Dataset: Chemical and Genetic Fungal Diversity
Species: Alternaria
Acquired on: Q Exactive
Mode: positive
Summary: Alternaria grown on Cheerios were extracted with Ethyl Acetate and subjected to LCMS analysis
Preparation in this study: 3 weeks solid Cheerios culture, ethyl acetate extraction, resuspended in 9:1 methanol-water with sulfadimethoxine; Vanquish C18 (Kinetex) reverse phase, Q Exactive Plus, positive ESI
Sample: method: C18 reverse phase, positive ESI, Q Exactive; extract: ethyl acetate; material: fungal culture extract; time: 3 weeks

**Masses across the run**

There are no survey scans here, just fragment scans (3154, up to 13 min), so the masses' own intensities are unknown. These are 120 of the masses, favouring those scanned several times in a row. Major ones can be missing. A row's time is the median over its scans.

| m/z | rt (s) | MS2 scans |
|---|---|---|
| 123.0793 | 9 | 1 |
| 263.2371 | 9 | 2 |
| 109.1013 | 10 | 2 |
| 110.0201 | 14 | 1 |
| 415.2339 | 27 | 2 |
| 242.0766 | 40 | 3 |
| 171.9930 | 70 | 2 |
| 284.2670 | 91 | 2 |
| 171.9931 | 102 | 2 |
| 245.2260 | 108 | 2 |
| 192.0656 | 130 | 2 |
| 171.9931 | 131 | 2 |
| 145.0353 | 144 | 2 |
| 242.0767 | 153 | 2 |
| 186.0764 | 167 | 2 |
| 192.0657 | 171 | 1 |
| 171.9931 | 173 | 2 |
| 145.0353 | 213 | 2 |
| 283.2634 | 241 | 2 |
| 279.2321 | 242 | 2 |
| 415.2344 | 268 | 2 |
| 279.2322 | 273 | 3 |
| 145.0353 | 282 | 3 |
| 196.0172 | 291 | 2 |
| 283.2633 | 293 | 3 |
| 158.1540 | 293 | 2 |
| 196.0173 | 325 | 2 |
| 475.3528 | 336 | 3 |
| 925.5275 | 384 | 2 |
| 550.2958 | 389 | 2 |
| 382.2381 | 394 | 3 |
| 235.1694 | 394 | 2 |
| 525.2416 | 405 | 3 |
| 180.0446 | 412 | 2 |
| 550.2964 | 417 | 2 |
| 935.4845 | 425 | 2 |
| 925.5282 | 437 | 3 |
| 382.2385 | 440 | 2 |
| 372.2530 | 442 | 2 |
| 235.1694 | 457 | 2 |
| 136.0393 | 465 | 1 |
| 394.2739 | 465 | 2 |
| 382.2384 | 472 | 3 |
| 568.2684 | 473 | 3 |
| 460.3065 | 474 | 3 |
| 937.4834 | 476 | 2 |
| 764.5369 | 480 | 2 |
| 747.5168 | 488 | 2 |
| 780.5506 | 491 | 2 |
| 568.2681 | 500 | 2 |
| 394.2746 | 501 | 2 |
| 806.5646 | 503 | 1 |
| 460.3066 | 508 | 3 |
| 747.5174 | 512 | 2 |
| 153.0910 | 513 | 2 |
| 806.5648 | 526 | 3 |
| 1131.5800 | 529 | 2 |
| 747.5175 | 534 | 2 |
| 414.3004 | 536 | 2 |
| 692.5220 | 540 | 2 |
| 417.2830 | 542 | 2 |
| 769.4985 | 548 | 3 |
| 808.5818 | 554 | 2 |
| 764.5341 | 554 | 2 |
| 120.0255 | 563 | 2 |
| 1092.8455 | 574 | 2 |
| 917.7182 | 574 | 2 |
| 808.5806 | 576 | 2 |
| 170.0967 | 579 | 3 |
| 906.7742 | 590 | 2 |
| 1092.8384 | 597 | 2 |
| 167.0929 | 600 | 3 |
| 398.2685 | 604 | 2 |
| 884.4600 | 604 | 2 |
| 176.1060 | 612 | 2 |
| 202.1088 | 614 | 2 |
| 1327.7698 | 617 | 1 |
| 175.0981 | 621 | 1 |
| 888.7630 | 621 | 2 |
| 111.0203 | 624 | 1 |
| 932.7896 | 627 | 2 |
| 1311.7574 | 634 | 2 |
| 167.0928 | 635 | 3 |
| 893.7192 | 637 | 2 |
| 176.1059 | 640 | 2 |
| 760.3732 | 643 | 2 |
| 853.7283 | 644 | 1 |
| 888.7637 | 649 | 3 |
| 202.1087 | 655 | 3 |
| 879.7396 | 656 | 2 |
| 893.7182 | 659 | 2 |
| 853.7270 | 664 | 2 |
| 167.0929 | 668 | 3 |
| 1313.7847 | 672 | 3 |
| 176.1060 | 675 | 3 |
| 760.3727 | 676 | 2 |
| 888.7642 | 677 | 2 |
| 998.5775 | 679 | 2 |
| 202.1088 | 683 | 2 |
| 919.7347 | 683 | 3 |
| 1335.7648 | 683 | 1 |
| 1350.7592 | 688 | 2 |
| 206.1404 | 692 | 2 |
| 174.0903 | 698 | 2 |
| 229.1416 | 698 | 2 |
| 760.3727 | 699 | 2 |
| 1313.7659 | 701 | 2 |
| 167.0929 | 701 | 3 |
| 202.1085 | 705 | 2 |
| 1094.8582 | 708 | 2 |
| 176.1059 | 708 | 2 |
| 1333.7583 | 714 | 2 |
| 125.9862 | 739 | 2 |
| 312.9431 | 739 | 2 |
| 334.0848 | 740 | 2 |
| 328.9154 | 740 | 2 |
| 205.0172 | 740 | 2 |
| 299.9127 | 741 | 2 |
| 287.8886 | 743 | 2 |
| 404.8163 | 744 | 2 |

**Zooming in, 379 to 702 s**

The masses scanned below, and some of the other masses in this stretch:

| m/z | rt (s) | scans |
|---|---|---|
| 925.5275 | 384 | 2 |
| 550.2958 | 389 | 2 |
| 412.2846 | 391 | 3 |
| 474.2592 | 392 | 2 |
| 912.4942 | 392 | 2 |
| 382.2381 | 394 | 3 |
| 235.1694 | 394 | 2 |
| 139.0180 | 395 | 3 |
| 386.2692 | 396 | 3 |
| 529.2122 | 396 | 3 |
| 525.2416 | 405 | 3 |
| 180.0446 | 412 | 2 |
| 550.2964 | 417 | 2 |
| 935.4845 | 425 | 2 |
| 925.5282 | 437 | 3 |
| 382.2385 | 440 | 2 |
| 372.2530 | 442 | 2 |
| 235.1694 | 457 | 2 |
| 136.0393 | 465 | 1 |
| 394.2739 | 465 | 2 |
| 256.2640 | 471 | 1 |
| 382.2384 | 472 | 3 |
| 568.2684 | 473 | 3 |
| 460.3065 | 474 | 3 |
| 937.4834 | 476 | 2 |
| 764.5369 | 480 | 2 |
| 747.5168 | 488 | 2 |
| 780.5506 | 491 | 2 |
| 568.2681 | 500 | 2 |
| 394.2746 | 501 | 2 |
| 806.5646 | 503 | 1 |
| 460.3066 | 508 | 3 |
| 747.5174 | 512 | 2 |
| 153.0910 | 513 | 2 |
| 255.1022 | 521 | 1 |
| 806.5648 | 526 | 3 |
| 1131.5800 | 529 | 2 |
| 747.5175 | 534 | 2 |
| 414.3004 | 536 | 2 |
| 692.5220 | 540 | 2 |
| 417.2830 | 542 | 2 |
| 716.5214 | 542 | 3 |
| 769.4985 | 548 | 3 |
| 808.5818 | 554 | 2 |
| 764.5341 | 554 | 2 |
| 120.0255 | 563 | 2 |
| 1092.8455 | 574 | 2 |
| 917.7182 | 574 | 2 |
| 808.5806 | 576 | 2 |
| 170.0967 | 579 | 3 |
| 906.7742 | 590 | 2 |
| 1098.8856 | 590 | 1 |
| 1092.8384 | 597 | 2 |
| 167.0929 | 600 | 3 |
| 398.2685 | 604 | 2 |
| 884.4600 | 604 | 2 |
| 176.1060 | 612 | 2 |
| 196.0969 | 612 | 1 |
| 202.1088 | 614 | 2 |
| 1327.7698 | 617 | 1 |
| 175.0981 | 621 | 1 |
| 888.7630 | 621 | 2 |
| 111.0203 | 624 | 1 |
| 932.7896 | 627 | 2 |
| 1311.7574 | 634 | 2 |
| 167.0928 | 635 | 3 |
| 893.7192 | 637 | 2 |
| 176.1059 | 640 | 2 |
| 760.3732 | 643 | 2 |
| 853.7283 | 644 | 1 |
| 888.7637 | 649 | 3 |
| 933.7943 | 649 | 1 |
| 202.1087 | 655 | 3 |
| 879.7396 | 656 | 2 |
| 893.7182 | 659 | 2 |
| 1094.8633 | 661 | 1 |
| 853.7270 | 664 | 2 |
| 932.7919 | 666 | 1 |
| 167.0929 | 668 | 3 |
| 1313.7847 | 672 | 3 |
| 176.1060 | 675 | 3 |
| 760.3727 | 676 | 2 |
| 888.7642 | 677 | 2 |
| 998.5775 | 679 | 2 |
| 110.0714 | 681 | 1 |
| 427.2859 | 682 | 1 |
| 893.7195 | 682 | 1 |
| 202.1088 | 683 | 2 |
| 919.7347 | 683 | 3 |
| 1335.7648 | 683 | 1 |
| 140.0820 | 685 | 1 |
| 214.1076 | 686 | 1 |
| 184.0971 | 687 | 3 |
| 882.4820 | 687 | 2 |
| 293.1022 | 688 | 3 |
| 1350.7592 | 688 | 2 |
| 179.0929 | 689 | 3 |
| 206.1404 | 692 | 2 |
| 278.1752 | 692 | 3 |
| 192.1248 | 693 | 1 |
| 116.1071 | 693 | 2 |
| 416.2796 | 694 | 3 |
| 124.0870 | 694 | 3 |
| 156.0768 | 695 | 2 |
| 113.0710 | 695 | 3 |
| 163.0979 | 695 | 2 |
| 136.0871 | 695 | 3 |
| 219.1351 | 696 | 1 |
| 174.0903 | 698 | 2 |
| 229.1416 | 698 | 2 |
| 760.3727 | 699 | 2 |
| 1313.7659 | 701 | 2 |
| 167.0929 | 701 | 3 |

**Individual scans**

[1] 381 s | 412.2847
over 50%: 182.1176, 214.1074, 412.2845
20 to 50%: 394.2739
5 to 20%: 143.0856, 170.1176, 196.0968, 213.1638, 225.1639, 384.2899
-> Ion formula C26H38NO3+; adduct and structure open. Confidence 0.99. Class: Prenol lipids.
Peak formulas, by exact mass:
- 412.2845 = C26H38NO3+ (precursor)
- 394.2739 = C26H36NO2+ loss of H2O
- 384.2899 = C25H38NO2+ loss of CO
- 225.1639 = C17H21+
- 213.1638 = C16H21+
- 196.0968 = C10H14NO3+
- 182.1176 = C10H16NO2+
- 170.1176 = C9H16NO2+
- 143.0856 = C11H11+

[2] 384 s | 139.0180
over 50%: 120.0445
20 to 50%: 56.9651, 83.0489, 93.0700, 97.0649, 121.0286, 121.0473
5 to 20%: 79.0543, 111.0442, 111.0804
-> Reads as calcium adduct ion (CaC4H7N2O+). This scan alone may not settle the call. Confidence 0.77.

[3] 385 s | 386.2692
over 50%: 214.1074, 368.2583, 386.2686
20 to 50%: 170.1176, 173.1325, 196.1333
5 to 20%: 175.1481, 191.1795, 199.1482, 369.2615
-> Ion C24H36NO3+, likely [M+H]+ of C24H35NO3; structure open. Confidence 0.92.
Peak formulas, by exact mass:
- 386.2686 = C24H36NO3+ (precursor)
- 368.2583 = C24H34NO2+ loss of H2O
- 199.1482 = C15H19+
- 196.1333 = C11H18NO2+
- 191.1795 = C14H23+
- 175.1481 = C13H19+
- 173.1325 = C13H17+
- 170.1176 = C9H16NO2+

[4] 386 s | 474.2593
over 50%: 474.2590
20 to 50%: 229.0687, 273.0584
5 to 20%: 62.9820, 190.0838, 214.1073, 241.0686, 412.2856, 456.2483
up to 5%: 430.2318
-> Precursor loses H2O to 456.2483. No confident formula. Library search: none.

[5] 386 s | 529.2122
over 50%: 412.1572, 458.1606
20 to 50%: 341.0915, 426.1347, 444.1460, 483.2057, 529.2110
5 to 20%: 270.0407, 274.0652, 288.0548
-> [M+Na]+ of C32H30N2O4; a weak lead is Asperphenamate, O=C(NC(COC(=O)C(Cc1ccccc1)NC(=O)c1ccccc1)Cc1ccccc1)c1ccccc1 or something close to it. This scan alone may not settle the call. Confidence 0.66.
Peak formulas, by exact mass:
- 529.2110 = C32H30N2NaO4+ (precursor)
- 483.2057 = C31H28N2NaO2+ loss of CH2O2
- 458.1606 = C28H23N2NaO3+•
- 426.1347 = C27H19N2NaO2+•
- 412.1572 = C29H20N2O+•
- 341.0915 = C21H13N2O3+
Candidates for C32H30N2O4 [M+Na]+, with the chance of each:
- Asperphenamate, O=C(NC(COC(=O)C(Cc1ccccc1)NC(=O)c1ccccc1)Cc1ccccc1)c1ccccc1: 0.32
- not listed: 0.68

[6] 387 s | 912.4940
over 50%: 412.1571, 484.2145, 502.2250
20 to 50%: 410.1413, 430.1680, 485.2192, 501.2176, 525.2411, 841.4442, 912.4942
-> No confident formula. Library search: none.

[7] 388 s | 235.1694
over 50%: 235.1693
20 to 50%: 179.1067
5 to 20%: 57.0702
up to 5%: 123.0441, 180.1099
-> [M+H]+ of C15H22O2, probably 3,5-Ditert-butyl-4-hydroxybenzaldehyde, CC(C)(C)c1cc(C=O)cc(C(C)(C)C)c1O. Confidence 0.88.
Peak formulas, by exact mass:
- 235.1693 = C15H23O2+ (precursor)
- 179.1067 = C11H15O2+ from *c1cc(C=O)cc(C(C)(C)C)c1O
- 57.0702 = C4H9+ from *C(C)(C)C
Candidates for C15H22O2 [M+H]+, with the chance of each:
- 3,5-Ditert-butyl-4-hydroxybenzaldehyde, CC(C)(C)c1cc(C=O)cc(C(C)(C)C)c1O: 0.88
- 3,5-Di-tert-butylsalicylaldehyde, CC(C)(C)c1cc(C=O)c(O)c(C(C)(C)C)c1: 0.06
- not listed: 0.06

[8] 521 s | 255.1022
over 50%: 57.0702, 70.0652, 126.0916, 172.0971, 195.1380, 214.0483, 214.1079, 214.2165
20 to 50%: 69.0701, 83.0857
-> By mass alone: 126.0916 C7H12NO+, 83.0857 C6H11+, 70.0652 C4H8N+, 69.0701 C5H9+, 57.0702 C4H9+. No confident formula. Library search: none.

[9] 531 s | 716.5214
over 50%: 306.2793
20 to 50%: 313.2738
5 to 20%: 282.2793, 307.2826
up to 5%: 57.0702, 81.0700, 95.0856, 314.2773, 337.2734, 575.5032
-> [M+H]+ of C39H74NO8P: LNAPE 16:0/N-18:2, CCCCCC=CCC=CCCCCCCCC(=O)NCCOP(=O)(O)OCC(O)COC(=O)CCCCCCCCCCCCCCC, or an isomer much like it. Confidence 0.92. Class: Glycerophospholipids.
Peak formulas, by exact mass:
- 337.2734 = C21H37O3+
- 313.2738 = C19H37O3+
- 306.2793 = C20H36NO+
- 282.2793 = C18H36NO+
- 95.0856 = C7H11+
- 81.0700 = C6H9+
- 57.0702 = C4H9+
Candidates for C39H74NO8P [M+H]+, with the chance of each:
- LNAPE 16:0/N-18:2, CCCCCC=CCC=CCCCCCCCC(=O)NCCOP(=O)(O)OCC(O)COC(=O)CCCCCCCCCCCCCCC: 0.31
- CCCCCC=CCC=CCCCCCCCC(=O)NCCOP(=O)(O)OCC(COCCCCCCCCCCCCCC)OC(C)=O: 0.05
- CCCCCC=CCC=CCCCCCCCC(=O)NCCOP(=O)(O)OCC(CO)OC(=O)CCCCCCCCCCCCCCC (in silico): 0.03
- not listed: 0.61

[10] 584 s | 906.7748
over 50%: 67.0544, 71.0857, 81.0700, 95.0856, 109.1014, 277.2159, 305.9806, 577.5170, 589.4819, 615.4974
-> Ion formula C55H104NO8+; adduct and structure open. Confidence 0.93. Class: Glycerolipids.
Peak formulas, by exact mass:
- 589.4819 = C37H65O5+
- 277.2159 = C18H29O2+
- 109.1014 = C8H13+
- 95.0856 = C7H11+
- 81.0700 = C6H9+
- 71.0857 = C5H11+
- 67.0544 = C5H7+

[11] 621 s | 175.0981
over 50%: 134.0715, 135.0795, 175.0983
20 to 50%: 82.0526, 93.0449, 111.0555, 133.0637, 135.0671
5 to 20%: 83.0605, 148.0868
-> Ion formula C9H11N4+; adduct and structure open. Confidence 0.99.
Peak formulas, by exact mass:
- 175.0983 = C9H11N4+ (precursor)
- 148.0868 = C8H10N3+ loss of HCN
- 135.0795 = C7H9N3+•
- 135.0671 = C6H7N4+ loss of C3H4
- 134.0715 = C7H8N3+ loss of C2H3N
- 133.0637 = C7H7N3+•
- 93.0449 = C5H5N2+ loss of C4H6N2
- 83.0605 = C4H7N2+ loss of C5H4N2

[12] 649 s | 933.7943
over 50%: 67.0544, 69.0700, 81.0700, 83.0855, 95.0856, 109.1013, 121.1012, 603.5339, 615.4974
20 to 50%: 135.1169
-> Ion formula probably C57H106NO8+.

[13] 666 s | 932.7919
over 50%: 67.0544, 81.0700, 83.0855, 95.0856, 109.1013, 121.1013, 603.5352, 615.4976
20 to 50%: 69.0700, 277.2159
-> Ion formula C57H106NO8+; adduct and structure open. Confidence 0.96. Class: Glycerolipids.
Peak formulas, by exact mass:
- 615.4976 = C39H67O5+
- 603.5352 = C39H71O4+
- 277.2159 = C18H29O2+
- 121.1013 = C9H13+
- 109.1013 = C8H13+
- 95.0856 = C7H11+
- 83.0855 = C6H11+
- 81.0700 = C6H9+
- 69.0700 = C5H9+
- 67.0544 = C5H7+

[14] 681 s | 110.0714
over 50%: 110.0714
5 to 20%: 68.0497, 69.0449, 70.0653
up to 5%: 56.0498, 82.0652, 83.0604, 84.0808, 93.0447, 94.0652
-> Ion formula C5H8N3+; adduct and structure open. Confidence 1.00.
Peak formulas, by exact mass:
- 110.0714 = C5H8N3+ (precursor)
- 93.0447 = C5H5N2+ loss of NH3
- 83.0604 = C4H7N2+ loss of HCN
- 70.0653 = C4H8N+ loss of CN2
- 69.0449 = C3H5N2+ loss of C2H3N
- 68.0497 = C4H6N+ loss of CH2N2
- 56.0498 = C3H6N+ loss of C2H2N2

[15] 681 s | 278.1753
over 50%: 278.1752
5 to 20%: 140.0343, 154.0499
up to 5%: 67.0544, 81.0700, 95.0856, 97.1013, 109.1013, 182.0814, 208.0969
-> Ion C16H24NO3+, likely [M+H]+ of C16H23NO3; structure open. Confidence 0.90.
Peak formulas, by exact mass:
- 278.1752 = C16H24NO3+ (precursor)
- 208.0969 = C11H14NO3+ loss of C5H10
- 182.0814 = C9H12NO3+ loss of C7H12
- 154.0499 = C7H8NO3+
- 140.0343 = C6H6NO3+
- 109.1013 = C8H13+
- 97.1013 = C7H13+
- 95.0856 = C7H11+
- 81.0700 = C6H9+
- 67.0544 = C5H7+
Candidates for C16H23NO3 [M+H]+, with the chance of each:
- Cordypyridone B, C=CC1(C)CC(C)CC(C)C1c1c(O)ccn(O)c1=O: 0.33
- CC1CC(C)C2c3c(ccn(O)c3=O)OC(C)C2(C)C1: 0.16
- C=CCC1CC(C)CC(C)C1c1c(O)ccn(O)c1=O: 0.12
- Hypocrellutin A, CC1CC(C)C2c3c(ccn(O)c3=O)OC(C)(C1)C2C: 0.10
- not listed: 0.29

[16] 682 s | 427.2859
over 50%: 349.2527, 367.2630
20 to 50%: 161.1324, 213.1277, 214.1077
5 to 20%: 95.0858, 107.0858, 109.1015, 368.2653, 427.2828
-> Ion formula C27H39O4+; adduct and structure open. Confidence 0.99.
Peak formulas, by exact mass:
- 427.2828 = C27H39O4+ (precursor)
- 367.2630 = C25H35O2+ loss of C2H4O2
- 349.2527 = C25H33O+ loss of C2H6O3
- 213.1277 = C15H17O+
- 161.1324 = C12H17+
- 109.1015 = C8H13+
- 107.0858 = C8H11+
- 95.0858 = C7H11+

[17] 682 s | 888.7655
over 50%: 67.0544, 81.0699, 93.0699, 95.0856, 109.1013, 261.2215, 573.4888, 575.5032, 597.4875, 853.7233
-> Ion formula C55H102NO7+; adduct and structure open. Confidence 0.97.
Peak formulas, by exact mass:
- 575.5032 = C37H67O4+
- 573.4888 = C37H65O4+
- 261.2215 = C18H29O+
- 109.1013 = C8H13+
- 95.0856 = C7H11+
- 93.0699 = C7H9+
- 81.0699 = C6H9+
- 67.0544 = C5H7+

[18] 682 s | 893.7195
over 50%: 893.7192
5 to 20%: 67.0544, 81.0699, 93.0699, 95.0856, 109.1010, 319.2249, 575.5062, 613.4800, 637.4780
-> Ion formula probably C55H98NaO7+.
Peak formulas, by exact mass:
- 893.7192 = C55H98NaO7+ (precursor)
- 613.4800 = C37H66NaO5+
- 319.2249 = C18H32NaO3+
- 109.1010 = C8H13+
- 95.0856 = C7H11+
- 93.0699 = C7H9+
- 81.0699 = C6H9+
- 67.0544 = C5H7+

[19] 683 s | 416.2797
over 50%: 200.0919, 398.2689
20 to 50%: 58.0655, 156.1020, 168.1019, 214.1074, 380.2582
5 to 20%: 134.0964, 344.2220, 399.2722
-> Level 3: related to the [M+H]+ ion of a known compound, CCC(C)c1c(O)c(C(=O)C2C3C(C)CC(C)CC3C=CC2C2(C)OC2C)c(O)n1C, with -CH2 (-14.0157 Da). Likely C25H37NO4, observed as [M+H]+. The link is tentative.
Peak formulas, by exact mass:
- 398.2689 = C25H36NO3+ loss of H2O
- 380.2582 = C25H34NO2+ loss of 2 H2O
- 344.2220 = C21H30NO3+ loss of C4H8O
- 214.1074 = C10H16NO4+
- 200.0919 = C9H14NO4+
- 168.1019 = C9H14NO2+
- 156.1020 = C8H14NO2+

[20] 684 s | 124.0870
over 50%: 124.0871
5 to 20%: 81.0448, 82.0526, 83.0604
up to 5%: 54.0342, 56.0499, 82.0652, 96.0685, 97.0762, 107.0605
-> Ion formula C6H10N3+; adduct and structure open. Confidence 1.00.
Peak formulas, by exact mass:
- 124.0871 = C6H10N3+ (precursor)
- 107.0605 = C6H7N2+ loss of NH3
- 97.0762 = C5H9N2+ loss of HCN
- 83.0604 = C4H7N2+ loss of C2H3N
- 82.0652 = C5H8N+ loss of CH2N2
- 81.0448 = C4H5N2+ loss of C2H5N
- 56.0499 = C3H6N+ loss of C3H4N2
- 54.0342 = C3H4N+ loss of C3H6N2

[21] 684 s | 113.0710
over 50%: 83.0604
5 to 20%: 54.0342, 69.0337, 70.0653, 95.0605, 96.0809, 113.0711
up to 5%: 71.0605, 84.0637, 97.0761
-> Ion formula C5H9N2O+; adduct and structure open. Confidence 1.00.
Peak formulas, by exact mass:
- 113.0711 = C5H9N2O+ (precursor)
- 95.0605 = C5H7N2+ loss of H2O
- 83.0604 = C4H7N2+ loss of CH2O
- 71.0605 = C3H7N2+ loss of C2H2O
- 70.0653 = C4H8N+ loss of HNCO
- 69.0337 = C4H5O+ loss of CH4N2
- 54.0342 = C3H4N+ loss of C2H5NO

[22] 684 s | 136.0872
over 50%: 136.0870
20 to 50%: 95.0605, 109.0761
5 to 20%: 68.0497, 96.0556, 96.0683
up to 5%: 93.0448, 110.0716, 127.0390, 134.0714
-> Ion formula C7H10N3+; adduct and structure open. Confidence 1.00.
Peak formulas, by exact mass:
- 136.0870 = C7H10N3+ (precursor)
- 110.0716 = C5H8N3+ loss of C2H2
- 109.0761 = C6H9N2+ loss of HCN
- 96.0556 = C4H6N3+ loss of C3H4
- 95.0605 = C5H7N2+ loss of C2H3N
- 93.0448 = C5H5N2+ loss of C2H5N
- 68.0497 = C4H6N+ loss of C3H4N2

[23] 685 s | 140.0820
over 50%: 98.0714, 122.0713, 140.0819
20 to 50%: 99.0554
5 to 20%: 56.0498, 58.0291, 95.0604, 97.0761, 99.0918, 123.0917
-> Ion C6H10N3O+, likely [M+H]+ of C6H9N3O; structure open. Confidence 0.85.
Peak formulas, by exact mass:
- 140.0819 = C6H10N3O+ (precursor)
- 122.0713 = C6H8N3+ loss of H2O
- 99.0554 = C4H7N2O+ loss of C2H3N
- 98.0714 = C4H8N3+ loss of C2H2O
- 97.0761 = C5H9N2+ loss of HNCO
- 95.0604 = C5H7N2+ loss of CH3NO
- 58.0291 = C2H4NO+ loss of C4H6N2
- 56.0498 = C3H6N+ loss of C3H4N2O

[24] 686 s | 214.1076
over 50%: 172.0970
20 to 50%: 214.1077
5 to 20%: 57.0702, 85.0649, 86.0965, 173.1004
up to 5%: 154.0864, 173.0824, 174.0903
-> Ion formula C10H16NO4+; adduct and structure open. Confidence 1.00.
Peak formulas, by exact mass:
- 214.1077 = C10H16NO4+ (precursor)
- 172.0970 = C8H14NO3+ loss of C2H2O
- 86.0965 = C5H12N+
- 85.0649 = C5H9O+
- 57.0702 = C4H9+

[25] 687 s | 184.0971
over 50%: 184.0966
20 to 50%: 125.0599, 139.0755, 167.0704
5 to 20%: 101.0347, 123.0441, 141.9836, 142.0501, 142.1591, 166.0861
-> Ion formula C9H14NO3+; adduct and structure open. Confidence 0.99.
Peak formulas, by exact mass:
- 184.0966 = C9H14NO3+ (precursor)
- 167.0704 = C9H11O3+ loss of NH3
- 166.0861 = C9H12NO2+ loss of H2O
- 142.0501 = C6H8NO3+ loss of C3H6
- 139.0755 = C8H11O2+ loss of CH3NO
- 125.0599 = C7H9O2+ loss of C2H5NO
- 123.0441 = C7H7O2+ loss of C2H7NO
Candidates for C9H13NO3 [M+H]+, with the chance of each:
- 3-Aipta, CC(=O)C1=C(O)C(C(C)C)NC1=O: 0.10
- not listed: 0.90

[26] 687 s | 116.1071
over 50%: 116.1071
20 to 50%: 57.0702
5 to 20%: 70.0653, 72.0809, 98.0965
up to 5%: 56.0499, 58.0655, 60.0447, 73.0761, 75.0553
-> Ion formula C6H14NO+; adduct and structure open. Confidence 1.00.
Peak formulas, by exact mass:
- 116.1071 = C6H14NO+ (precursor)
- 98.0965 = C6H12N+ loss of H2O
- 72.0809 = C4H10N+ loss of C2H4O
- 70.0653 = C4H8N+ loss of C2H6O
- 60.0447 = C2H6NO+ loss of C4H8
- 58.0655 = C3H8N+ loss of C3H6O
- 57.0702 = C4H9+ loss of C2H5NO
- 56.0499 = C3H6N+ loss of C3H8O

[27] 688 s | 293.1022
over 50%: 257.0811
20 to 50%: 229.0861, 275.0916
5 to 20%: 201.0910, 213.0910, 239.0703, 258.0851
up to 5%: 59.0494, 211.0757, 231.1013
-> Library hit: Altenuene; C15H16O6; [M+H]+; COc1cc(O)c2c(c1)C1=CC(O)C(O)CC1(C)OC2=O. (Organoheterocyclic compounds > Benzopyrans).
Peak formulas, by exact mass:
- 275.0916 = C15H15O5+ loss of H2O
- 257.0811 = C15H13O4+ loss of 2 H2O
- 239.0703 = C15H11O3+ loss of 3 H2O
- 231.1013 = C14H15O3+ loss of CH2O3
- 229.0861 = C14H13O3+ loss of CH2O2 + H2O
- 213.0910 = C14H13O2+ loss of CH4O4
- 211.0757 = C14H11O2+
- 201.0910 = C13H13O2+ loss of C2H4O4

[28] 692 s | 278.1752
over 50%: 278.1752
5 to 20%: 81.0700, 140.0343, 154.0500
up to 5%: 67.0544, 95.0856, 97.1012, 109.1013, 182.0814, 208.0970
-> Ion C16H24NO3+, likely [M+H]+ of C16H23NO3; structure open. Confidence 0.99.
Peak formulas, by exact mass:
- 278.1752 = C16H24NO3+ (precursor)
- 208.0970 = C11H14NO3+ loss of C5H10
- 182.0814 = C9H12NO3+ loss of C7H12
- 154.0500 = C7H8NO3+
- 140.0343 = C6H6NO3+
- 109.1013 = C8H13+
- 97.1012 = C7H13+
- 95.0856 = C7H11+
- 81.0700 = C6H9+
- 67.0544 = C5H7+
Candidates for C16H23NO3 [M+H]+, with the chance of each:
- Cordypyridone B, C=CC1(C)CC(C)CC(C)C1c1c(O)ccn(O)c1=O: 0.18
- CC1CC(C)C2c3c(ccn(O)c3=O)OC(C)C2(C)C1: 0.08
- Asperpyridone A, COn1ccc2c(c1=O)C1C(C)CC(C)CC1C(C)O2: 0.04
- Hypocrellutin A, CC1CC(C)C2c3c(ccn(O)c3=O)OC(C)(C1)C2C: 0.04
- Methyl pyridoxatin, C=CC1CC(C)CC(C)C1c1c(O)ccn(OC)c1=O: 0.03
- not listed: 0.63

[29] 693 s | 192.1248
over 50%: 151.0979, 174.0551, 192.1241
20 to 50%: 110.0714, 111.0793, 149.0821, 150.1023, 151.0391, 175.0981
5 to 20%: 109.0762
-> Ion formula probably C9H14N5+. Confidence 0.58.
Peak formulas, by exact mass:
- 192.1241 = C9H14N5+ (precursor)
- 175.0981 = C9H11N4+ loss of NH3
- 151.0979 = C7H11N4+ loss of C2H3N
- 150.1023 = C8H12N3+ loss of CH2N2
- 149.0821 = C7H9N4+ loss of C2H5N
- 110.0714 = C5H8N3+ loss of C4H6N2
- 109.0762 = C6H9N2+ loss of C3H5N3

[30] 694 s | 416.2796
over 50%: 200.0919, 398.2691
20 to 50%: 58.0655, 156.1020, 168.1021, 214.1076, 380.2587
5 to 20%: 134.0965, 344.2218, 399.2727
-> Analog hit: a known compound | CCC(C)c1c(O)c(C(=O)C2C3C(C)CC(C)CC3C=CC2C2(C)OC2C)c(O)n1C | [M+H]+ | delta -14.0157 | -CH2. That gives C25H37NO4 ([M+H]+). The formula is firmer than the structure.
Peak formulas, by exact mass:
- 398.2691 = C25H36NO3+ loss of H2O
- 380.2587 = C25H34NO2+ loss of 2 H2O
- 344.2218 = C21H30NO3+ loss of C4H8O
- 214.1076 = C10H16NO4+
- 200.0919 = C9H14NO4+
- 168.1021 = C9H14NO2+
- 156.1020 = C8H14NO2+

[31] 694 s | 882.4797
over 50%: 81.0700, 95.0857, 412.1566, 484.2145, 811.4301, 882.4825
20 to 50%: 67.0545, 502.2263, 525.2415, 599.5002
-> By mass alone: 95.0857 C7H11+, 81.0700 C6H9+, 67.0545 C5H7+. No confident formula. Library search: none.

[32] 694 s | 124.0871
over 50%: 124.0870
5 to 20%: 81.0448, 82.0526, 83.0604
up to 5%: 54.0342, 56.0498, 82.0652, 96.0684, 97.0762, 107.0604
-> Ion formula C6H10N3+; adduct and structure open. Confidence 1.00.
Peak formulas, by exact mass:
- 124.0870 = C6H10N3+ (precursor)
- 107.0604 = C6H7N2+ loss of NH3
- 97.0762 = C5H9N2+ loss of HCN
- 83.0604 = C4H7N2+ loss of C2H3N
- 82.0652 = C5H8N+ loss of CH2N2
- 81.0448 = C4H5N2+ loss of C2H5N
- 56.0498 = C3H6N+ loss of C3H4N2
- 54.0342 = C3H4N+ loss of C3H6N2

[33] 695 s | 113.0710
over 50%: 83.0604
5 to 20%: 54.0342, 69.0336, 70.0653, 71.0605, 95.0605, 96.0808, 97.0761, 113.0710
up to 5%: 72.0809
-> Ion formula C5H9N2O+; adduct and structure open. Confidence 1.00.
Peak formulas, by exact mass:
- 113.0710 = C5H9N2O+ (precursor)
- 95.0605 = C5H7N2+ loss of H2O
- 83.0604 = C4H7N2+ loss of CH2O
- 71.0605 = C3H7N2+ loss of C2H2O
- 70.0653 = C4H8N+ loss of HNCO
- 69.0336 = C4H5O+ loss of CH4N2
- 54.0342 = C3H4N+ loss of C2H5NO

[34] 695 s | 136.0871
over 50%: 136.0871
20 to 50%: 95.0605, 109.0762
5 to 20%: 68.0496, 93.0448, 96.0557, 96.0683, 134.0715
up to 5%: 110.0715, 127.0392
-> Ion formula C7H10N3+; adduct and structure open. Confidence 1.00.
Peak formulas, by exact mass:
- 136.0871 = C7H10N3+ (precursor)
- 110.0715 = C5H8N3+ loss of C2H2
- 109.0762 = C6H9N2+ loss of HCN
- 96.0557 = C4H6N3+ loss of C3H4
- 95.0605 = C5H7N2+ loss of C2H3N
- 93.0448 = C5H5N2+ loss of C2H5N
- 68.0496 = C4H6N+ loss of C3H4N2

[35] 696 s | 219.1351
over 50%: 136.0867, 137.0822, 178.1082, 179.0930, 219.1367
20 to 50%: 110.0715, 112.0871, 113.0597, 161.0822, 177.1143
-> Ion formula C10H15N6+; adduct and structure open. Confidence 0.97.
Peak formulas, by exact mass:
- 219.1367 = C10H15N6+ (precursor)
- 178.1082 = C8H12N5+ loss of C2H3N
- 161.0822 = C8H9N4+ loss of C2H6N2
- 137.0822 = C6H9N4+ loss of C4H6N2
- 136.0867 = C7H10N3+ loss of C3H5N3
- 112.0871 = C5H10N3+
- 110.0715 = C5H8N3+

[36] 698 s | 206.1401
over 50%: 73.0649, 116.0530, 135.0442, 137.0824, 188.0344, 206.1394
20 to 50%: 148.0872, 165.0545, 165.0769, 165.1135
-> Ion formula probably C10H16N5+. This ion alone may not settle the call.

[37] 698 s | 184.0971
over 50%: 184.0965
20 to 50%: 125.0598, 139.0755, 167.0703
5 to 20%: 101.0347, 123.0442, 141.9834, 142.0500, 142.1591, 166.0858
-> Ion formula C9H14NO3+; adduct and structure open. Confidence 0.99.
Peak formulas, by exact mass:
- 184.0965 = C9H14NO3+ (precursor)
- 167.0703 = C9H11O3+ loss of NH3
- 166.0858 = C9H12NO2+ loss of H2O
- 142.0500 = C6H8NO3+ loss of C3H6
- 139.0755 = C8H11O2+ loss of CH3NO
- 125.0598 = C7H9O2+ loss of C2H5NO
- 123.0442 = C7H7O2+ loss of C2H7NO
Candidates for C9H13NO3 [M+H]+, with the chance of each:
- 3-Aipta, CC(=O)C1=C(O)C(C(C)C)NC1=O: 0.10
- not listed: 0.90

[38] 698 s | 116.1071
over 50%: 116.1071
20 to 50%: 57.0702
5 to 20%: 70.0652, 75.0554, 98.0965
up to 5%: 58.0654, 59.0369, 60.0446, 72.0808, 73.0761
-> Ion formula C6H14NO+; adduct and structure open. Confidence 1.00.
Peak formulas, by exact mass:
- 116.1071 = C6H14NO+ (precursor)
- 98.0965 = C6H12N+ loss of H2O
- 72.0808 = C4H10N+ loss of C2H4O
- 70.0652 = C4H8N+ loss of C2H6O
- 60.0446 = C2H6NO+ loss of C4H8
- 58.0654 = C3H8N+ loss of C3H6O
- 57.0702 = C4H9+ loss of C2H5NO

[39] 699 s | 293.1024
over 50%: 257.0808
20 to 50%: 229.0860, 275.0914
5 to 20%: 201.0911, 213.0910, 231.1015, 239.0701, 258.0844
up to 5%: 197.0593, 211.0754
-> [M+H]+, C15H16O6, COc1cc(O)c2c(c1)C1=CC(O)C(O)CC1(C)OC2=O, Altenuene [level 2]. Class: Organoheterocyclic compounds / Benzopyrans.
Peak formulas, by exact mass:
- 275.0914 = C15H15O5+ loss of H2O
- 257.0808 = C15H13O4+ loss of 2 H2O
- 239.0701 = C15H11O3+ loss of 3 H2O
- 231.1015 = C14H15O3+ loss of CH2O3
- 229.0860 = C14H13O3+ loss of CH2O2 + H2O
- 213.0910 = C14H13O2+ loss of CH4O4
- 211.0754 = C14H11O2+
- 201.0911 = C13H13O2+ loss of C2H4O4
- 197.0593 = C13H9O2+

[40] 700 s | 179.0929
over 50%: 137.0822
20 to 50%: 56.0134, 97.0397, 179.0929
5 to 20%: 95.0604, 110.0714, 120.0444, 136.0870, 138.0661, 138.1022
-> Ion formula C8H11N4O+; adduct and structure open. Confidence 0.97.
Peak formulas, by exact mass:
- 179.0929 = C8H11N4O+ (precursor)
- 138.0661 = C6H8N3O+ loss of C2H3N
- 137.0822 = C6H9N4+ loss of C2H2O
- 136.0870 = C7H10N3+ loss of HNCO
- 120.0444 = C7H6NO+ loss of CH5N3
- 110.0714 = C5H8N3+ loss of C3H3NO
- 97.0397 = C4H5N2O+ loss of C4H6N2
- 95.0604 = C5H7N2+ loss of C3H4N2O
- 56.0134 = C2H2NO+

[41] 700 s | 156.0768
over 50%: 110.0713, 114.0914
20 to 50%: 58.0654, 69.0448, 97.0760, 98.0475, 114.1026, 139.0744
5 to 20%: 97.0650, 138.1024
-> [M+H]+ of C6H9N3O2; best candidate, uncertain: histidine, NC(Cc1c[nH]cn1)C(=O)O. Confidence 0.58.
Peak formulas, by exact mass:
- 139.0744 = C6H9N3O+•
- 110.0713 = C5H8N3+ loss of CH2O2
- 97.0760 = C5H9N2+ loss of CHNO2
- 69.0448 = C3H5N2+ loss of C3H5NO2
- 58.0654 = C3H8N+ loss of C3H2N2O2
Candidates for C6H9N3O2 [M+H]+, with the chance of each:
- histidine, NC(Cc1c[nH]cn1)C(=O)O: 0.58
- not listed: 0.42

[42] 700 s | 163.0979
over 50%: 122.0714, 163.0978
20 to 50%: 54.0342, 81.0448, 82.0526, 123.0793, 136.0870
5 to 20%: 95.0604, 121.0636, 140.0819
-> Ion formula C8H11N4+; adduct and structure open. Confidence 1.00.
Peak formulas, by exact mass:
- 163.0978 = C8H11N4+ (precursor)
- 136.0870 = C7H10N3+ loss of HCN
- 123.0793 = C6H9N3+•
- 122.0714 = C6H8N3+ loss of C2H3N
- 95.0604 = C5H7N2+ loss of C3H4N2
- 81.0448 = C4H5N2+ loss of C4H6N2
- 54.0342 = C3H4N+

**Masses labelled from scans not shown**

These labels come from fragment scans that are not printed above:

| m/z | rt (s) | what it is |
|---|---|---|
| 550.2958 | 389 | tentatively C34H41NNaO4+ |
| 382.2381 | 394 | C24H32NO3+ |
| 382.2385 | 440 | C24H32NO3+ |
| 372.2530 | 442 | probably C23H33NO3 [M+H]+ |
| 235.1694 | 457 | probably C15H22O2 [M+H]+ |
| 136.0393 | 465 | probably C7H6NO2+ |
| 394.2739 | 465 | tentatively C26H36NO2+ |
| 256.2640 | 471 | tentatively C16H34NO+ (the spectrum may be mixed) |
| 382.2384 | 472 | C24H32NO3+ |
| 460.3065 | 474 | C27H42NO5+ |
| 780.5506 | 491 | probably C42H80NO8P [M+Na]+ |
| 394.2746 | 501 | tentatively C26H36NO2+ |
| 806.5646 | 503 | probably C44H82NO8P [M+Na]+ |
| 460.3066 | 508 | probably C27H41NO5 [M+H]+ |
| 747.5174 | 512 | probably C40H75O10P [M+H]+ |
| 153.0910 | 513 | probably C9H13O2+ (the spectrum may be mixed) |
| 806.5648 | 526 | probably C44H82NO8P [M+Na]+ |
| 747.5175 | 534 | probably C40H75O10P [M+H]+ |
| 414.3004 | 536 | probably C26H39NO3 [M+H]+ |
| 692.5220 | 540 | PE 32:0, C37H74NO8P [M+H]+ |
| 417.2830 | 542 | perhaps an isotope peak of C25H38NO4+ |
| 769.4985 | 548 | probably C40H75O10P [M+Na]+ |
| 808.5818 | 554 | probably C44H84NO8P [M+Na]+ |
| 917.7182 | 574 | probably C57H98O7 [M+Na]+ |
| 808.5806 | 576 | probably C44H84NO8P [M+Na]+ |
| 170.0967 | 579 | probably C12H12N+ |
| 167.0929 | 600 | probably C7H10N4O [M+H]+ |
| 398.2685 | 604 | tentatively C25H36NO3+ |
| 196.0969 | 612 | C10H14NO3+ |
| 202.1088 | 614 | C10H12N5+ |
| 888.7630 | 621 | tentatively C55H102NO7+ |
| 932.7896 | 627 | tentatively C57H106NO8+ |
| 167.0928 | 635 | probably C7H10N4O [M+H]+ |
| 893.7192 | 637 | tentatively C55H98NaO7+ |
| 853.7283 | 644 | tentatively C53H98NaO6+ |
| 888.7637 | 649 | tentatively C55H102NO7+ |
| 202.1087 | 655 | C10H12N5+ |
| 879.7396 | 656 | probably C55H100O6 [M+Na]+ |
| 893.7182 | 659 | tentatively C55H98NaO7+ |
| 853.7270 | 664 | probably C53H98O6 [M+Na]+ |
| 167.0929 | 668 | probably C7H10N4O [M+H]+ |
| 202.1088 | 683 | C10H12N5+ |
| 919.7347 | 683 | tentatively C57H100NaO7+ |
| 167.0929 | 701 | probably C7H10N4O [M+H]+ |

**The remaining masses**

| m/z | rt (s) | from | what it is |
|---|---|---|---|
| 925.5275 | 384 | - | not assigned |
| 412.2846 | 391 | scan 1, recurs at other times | C26H38NO3+ (perhaps background, or a peak's tail) |
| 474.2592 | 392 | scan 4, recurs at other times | not assigned (perhaps background, or a peak's tail) |
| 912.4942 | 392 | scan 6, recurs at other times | not assigned (perhaps background, or a peak's tail) |
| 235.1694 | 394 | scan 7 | likely 3,5-Ditert-butyl-4-hydroxybenzaldehyde, C15H22O2 [M+H]+, usually a lab contaminant |
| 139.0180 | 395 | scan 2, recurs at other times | probably a calcium adduct ion (perhaps background, or a peak's tail) |
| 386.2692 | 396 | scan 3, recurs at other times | probably C24H35NO3 [M+H]+ (perhaps background, or a peak's tail) |
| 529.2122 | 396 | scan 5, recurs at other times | tentatively Asperphenamate or an isomer, C32H30N2O4 [M+Na]+ (perhaps background, or a peak's tail) |
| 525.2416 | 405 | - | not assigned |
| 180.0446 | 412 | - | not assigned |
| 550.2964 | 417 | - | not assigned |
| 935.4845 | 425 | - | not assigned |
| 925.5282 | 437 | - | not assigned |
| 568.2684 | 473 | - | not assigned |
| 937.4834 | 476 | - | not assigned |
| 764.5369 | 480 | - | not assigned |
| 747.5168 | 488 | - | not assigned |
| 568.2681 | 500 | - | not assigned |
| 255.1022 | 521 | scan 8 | not assigned |
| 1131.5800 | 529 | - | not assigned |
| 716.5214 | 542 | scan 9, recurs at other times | LNAPE 16:0/N-18:2 or an isomer, C39H74NO8P [M+H]+ (perhaps background, or a peak's tail) |
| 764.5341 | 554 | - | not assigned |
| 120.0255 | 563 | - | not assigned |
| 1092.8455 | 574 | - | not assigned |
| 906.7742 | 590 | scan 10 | C55H104NO8+ |
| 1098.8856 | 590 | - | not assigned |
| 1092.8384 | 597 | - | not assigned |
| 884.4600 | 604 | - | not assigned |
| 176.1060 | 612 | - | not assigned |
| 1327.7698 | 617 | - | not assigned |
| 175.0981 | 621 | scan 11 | C9H11N4+ |
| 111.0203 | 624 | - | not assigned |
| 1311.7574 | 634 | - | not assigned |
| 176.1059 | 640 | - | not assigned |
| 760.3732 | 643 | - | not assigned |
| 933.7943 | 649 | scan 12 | perhaps an isotope peak of C57H106NO8+ |
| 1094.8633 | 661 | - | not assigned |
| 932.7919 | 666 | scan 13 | C57H106NO8+ |
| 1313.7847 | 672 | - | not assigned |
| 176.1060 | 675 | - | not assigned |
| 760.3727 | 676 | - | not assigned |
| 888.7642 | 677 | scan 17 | C55H102NO7+ |
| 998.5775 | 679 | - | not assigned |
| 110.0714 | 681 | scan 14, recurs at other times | C5H8N3+ (perhaps background, or a peak's tail) |
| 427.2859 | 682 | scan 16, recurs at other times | C27H39O4+ (perhaps background, or a peak's tail) |
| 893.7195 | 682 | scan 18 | tentatively C55H98NaO7+ |
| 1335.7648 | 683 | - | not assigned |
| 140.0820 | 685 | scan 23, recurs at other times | probably C6H9N3O [M+H]+ (perhaps background, or a peak's tail) |
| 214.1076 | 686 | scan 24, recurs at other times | C10H16NO4+ (perhaps background, or a peak's tail) |
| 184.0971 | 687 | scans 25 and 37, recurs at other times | C9H14NO3+ (perhaps background, or a peak's tail) |
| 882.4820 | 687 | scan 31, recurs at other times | not assigned (perhaps background, or a peak's tail) |
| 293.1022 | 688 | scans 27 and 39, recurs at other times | putatively Altenuene, C15H16O6 [M+H]+ (perhaps background, or a peak's tail) |
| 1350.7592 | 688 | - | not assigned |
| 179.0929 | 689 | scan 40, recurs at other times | C8H11N4O+ (perhaps background, or a peak's tail) |
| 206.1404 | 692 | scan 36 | tentatively C10H16N5+ |
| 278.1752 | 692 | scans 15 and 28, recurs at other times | probably C16H23NO3 [M+H]+ (perhaps background, or a peak's tail) |
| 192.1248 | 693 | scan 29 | tentatively C9H14N5+ |
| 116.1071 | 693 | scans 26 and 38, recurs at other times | C6H14NO+ (perhaps background, or a peak's tail) |
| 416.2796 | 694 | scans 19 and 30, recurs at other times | probably C25H37NO4 [M+H]+ (perhaps background, or a peak's tail) |
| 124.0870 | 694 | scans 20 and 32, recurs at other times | C6H10N3+ (perhaps background, or a peak's tail) |
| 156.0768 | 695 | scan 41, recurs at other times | tentatively histidine, C6H9N3O2 [M+H]+ (perhaps background, or a peak's tail) |
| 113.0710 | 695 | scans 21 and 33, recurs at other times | C5H9N2O+ (perhaps background, or a peak's tail) |
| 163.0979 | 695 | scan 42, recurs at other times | C8H11N4+ (perhaps background, or a peak's tail) |
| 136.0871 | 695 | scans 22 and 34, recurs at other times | C7H10N3+ (perhaps background, or a peak's tail) |
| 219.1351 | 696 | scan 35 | C10H15N6+ |
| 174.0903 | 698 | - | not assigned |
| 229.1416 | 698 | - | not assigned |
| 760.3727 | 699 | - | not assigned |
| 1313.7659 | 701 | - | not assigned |